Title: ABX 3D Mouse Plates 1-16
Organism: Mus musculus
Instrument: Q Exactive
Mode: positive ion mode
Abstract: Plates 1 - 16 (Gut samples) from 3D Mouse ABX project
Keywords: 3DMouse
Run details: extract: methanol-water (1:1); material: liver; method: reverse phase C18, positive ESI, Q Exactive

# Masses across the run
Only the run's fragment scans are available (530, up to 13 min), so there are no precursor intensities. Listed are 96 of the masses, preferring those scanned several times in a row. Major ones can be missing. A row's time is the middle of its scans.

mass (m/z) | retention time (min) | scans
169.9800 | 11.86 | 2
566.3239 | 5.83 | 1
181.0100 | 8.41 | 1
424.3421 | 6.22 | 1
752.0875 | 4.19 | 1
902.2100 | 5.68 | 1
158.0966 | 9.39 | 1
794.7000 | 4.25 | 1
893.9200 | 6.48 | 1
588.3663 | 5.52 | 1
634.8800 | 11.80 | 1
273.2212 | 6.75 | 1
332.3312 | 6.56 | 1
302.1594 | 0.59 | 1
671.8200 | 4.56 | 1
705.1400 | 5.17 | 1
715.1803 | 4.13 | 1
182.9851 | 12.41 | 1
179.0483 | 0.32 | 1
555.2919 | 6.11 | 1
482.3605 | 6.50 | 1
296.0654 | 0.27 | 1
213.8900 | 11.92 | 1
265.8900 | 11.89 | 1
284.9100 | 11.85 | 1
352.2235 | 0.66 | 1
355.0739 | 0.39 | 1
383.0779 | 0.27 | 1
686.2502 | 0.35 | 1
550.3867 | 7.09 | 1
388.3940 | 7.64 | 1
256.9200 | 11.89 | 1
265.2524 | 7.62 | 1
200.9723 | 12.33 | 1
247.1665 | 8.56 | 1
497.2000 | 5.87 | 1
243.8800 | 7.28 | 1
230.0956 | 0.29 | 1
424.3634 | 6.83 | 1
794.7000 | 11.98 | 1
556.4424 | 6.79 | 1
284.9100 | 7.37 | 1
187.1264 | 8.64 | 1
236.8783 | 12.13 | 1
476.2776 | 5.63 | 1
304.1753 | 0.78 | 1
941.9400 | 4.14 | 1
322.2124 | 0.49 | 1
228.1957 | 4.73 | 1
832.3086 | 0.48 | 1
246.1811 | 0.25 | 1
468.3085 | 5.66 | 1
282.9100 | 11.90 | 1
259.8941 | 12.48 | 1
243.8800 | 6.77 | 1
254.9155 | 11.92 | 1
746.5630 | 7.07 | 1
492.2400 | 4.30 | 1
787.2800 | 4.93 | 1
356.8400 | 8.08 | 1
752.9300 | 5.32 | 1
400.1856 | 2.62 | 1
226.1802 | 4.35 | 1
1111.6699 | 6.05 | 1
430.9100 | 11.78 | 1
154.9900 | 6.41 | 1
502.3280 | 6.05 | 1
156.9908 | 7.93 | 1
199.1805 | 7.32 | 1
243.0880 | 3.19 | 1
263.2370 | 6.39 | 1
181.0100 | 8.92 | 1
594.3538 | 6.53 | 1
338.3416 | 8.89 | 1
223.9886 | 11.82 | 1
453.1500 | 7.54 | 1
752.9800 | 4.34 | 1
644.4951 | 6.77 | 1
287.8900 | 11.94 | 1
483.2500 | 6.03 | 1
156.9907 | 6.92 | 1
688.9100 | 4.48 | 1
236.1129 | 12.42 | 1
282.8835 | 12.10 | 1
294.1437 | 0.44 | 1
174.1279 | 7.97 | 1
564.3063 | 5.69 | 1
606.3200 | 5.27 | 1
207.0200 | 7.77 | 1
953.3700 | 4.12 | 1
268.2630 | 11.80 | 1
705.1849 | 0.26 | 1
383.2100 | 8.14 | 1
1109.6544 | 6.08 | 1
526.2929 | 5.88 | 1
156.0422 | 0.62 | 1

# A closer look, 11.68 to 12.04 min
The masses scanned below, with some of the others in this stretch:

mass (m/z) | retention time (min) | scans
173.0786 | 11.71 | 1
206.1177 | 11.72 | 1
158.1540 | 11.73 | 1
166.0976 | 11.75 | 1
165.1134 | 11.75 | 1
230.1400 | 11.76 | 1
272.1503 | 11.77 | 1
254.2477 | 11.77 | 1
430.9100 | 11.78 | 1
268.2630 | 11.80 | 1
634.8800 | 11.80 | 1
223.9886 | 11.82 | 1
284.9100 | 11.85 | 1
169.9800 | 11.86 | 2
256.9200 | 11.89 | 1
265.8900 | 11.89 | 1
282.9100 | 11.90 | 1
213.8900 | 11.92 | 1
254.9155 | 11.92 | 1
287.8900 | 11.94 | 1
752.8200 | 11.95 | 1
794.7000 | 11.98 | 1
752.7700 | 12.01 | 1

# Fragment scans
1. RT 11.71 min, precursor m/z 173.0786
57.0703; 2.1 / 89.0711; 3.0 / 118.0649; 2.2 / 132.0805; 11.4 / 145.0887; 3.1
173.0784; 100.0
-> Likely inorganic or metal-containing ion. This scan alone may not settle the call. Confidence 0.77.

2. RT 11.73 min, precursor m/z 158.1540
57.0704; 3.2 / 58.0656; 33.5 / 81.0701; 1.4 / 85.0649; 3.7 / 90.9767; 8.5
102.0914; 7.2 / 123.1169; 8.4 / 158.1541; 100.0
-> [M+H]+ of C9H19NO, probably 2,2,6,6-Tetramethyl-4-piperidinol, CC1(C)CC(O)CC(C)(C)N1. Confidence 0.76.
Possible structures for C9H19NO [M+H]+ (probability): 2,2,6,6-Tetramethyl-4-piperidinol, CC1(C)CC(O)CC(C)(C)N1: 0.76 | none of these: 0.24
Annotated peaks: m/z 57.0704 C4H9+ | m/z 58.0656 C3H8N+ | m/z 81.0701 C6H9+ | m/z 85.0649 C5H9O+ | m/z 102.0914 C5H12NO+ | m/z 123.1169 C9H15+ | m/z 158.1541 C9H20NO+ precursor

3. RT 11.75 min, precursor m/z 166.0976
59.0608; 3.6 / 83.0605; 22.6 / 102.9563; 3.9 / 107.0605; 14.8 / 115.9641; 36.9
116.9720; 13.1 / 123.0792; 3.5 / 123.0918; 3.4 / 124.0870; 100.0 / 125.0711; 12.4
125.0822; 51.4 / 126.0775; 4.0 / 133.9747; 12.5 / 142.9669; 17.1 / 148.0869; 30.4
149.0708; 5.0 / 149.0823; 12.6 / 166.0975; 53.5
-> C8H12N3O+; most likely C8H11N3O as [M+H]+. No structure assigned. Confidence 0.85.
Possible structures for C8H11N3O [M+H]+ (probability): N-(2,5-dimethylpyrimidin-4-yl)acetamide, CC(=O)Nc1nc(C)ncc1C (in silico): 0.09 | CC(=O)Nc1cnc(C)nc1C (in silico): 0.04 | CC(=O)Nc1nc(C)cnc1C (in silico): 0.04 | none of these: 0.83
Annotated peaks: m/z 83.0605 C4H7N2+ | m/z 107.0605 C6H7N2+ | m/z 124.0870 C6H10N3+ | m/z 125.0711 C6H9N2O+ | m/z 148.0869 C8H10N3+ | m/z 149.0708 C8H9N2O+ | m/z 166.0975 C8H12N3O+ precursor

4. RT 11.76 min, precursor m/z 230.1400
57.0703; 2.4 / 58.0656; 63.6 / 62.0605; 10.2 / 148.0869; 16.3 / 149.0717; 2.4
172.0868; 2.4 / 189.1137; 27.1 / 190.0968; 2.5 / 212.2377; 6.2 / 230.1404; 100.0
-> Ion formula C12H16N5+; adduct and structure open. This scan alone may not settle the call. Confidence 0.98.
Annotated peaks: m/z 58.0656 C3H8N+ | m/z 148.0869 C8H10N3+ | m/z 189.1137 C10H13N4+ | m/z 230.1404 C12H16N5+ precursor

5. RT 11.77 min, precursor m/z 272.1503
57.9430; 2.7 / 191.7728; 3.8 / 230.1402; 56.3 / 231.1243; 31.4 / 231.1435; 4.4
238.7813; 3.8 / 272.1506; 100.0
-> Best ion formula, uncertain: C14H18N5O+. This scan alone may not settle the call. Confidence 0.71.
Annotated peaks: m/z 230.1402 C12H16N5+ | m/z 231.1243 C12H15N4O+ | m/z 272.1506 C14H18N5O+ precursor

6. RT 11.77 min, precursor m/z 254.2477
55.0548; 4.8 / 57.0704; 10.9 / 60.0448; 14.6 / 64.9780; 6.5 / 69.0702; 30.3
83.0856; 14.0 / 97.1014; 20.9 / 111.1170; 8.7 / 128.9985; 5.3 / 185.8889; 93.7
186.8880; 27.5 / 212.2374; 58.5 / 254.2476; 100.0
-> Ion formula C16H32NO+; adduct and structure open. Confidence 1.00.
Possible structures (probability): N-[(Z)-tetradec-9-enyl]acetamide, CCCCC=CCCCCCCCCNC(C)=O as [M+H]+: 0.18 | N-(3-hydroxytetradecan-2-yl)acetamide, CCCCCCCCCCCC(O)C(C)NC(C)=O as [M+H-H2O]+: 0.11 | none of these: 0.71
Annotated peaks: m/z 55.0548 C4H7+ | m/z 57.0704 C4H9+ | m/z 60.0448 C2H6NO+ | m/z 69.0702 C5H9+ | m/z 83.0856 C6H11+ | m/z 97.1014 C7H13+ | m/z 111.1170 C8H15+ | m/z 212.2374 C14H30N+ | m/z 254.2476 C16H32NO+ precursor

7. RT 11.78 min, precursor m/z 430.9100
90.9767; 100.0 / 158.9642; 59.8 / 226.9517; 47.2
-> Likely salt cluster ion. Confidence 0.80.

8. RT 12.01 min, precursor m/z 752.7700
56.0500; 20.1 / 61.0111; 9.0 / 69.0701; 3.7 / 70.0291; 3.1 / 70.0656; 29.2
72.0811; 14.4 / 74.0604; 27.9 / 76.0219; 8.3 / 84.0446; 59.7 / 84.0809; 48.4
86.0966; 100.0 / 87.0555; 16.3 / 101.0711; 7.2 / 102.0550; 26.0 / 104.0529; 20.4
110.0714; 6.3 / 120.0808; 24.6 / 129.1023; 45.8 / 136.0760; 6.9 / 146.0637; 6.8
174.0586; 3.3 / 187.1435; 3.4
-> Small ions: 136.0760 C8H10NO+, 129.1023 C6H13N2O+, 120.0808 C8H10N+, 110.0714 C5H8N3+, 102.0550 C4H8NO2+, 101.0711 C4H9N2O+, 87.0555 C3H7N2O+, 86.0966 C5H12N+, 84.0809 C5H10N+, 84.0446 C4H6NO+, 74.0604 C3H8NO+, 72.0811 C4H10N+, 70.0656 C4H8N+, 56.0500 C3H6N+. Commonly read as 120.0808 (phenylalanine immonium), 86.0966 (leucine or isoleucine immonium), 84.0809 (lysine or pipecolate immonium), though other structures fit.

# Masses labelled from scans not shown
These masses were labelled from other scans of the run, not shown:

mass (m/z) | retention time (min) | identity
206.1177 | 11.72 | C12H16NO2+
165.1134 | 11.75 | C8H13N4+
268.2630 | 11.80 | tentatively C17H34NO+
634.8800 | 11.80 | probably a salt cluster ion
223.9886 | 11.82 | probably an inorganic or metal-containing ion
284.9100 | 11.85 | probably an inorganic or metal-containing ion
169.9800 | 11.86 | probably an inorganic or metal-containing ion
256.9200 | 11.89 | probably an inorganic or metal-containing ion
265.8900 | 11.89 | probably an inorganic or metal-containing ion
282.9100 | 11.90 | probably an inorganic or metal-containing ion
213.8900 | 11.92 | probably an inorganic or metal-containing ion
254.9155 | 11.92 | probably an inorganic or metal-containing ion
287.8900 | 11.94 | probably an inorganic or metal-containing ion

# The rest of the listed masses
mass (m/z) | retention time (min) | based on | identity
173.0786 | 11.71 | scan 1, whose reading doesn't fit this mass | unknown
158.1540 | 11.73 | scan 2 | likely 2,2,6,6-Tetramethyl-4-piperidinol, C9H19NO [M+H]+, usually a lab contaminant
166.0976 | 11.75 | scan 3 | probably C8H11N3O [M+H]+
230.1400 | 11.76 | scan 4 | probably C12H16N5+
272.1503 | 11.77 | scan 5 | tentatively C14H18N5O+
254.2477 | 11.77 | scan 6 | C16H32NO+
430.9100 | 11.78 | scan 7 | probably a salt cluster ion
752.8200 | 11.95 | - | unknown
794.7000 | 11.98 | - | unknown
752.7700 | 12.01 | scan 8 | unknown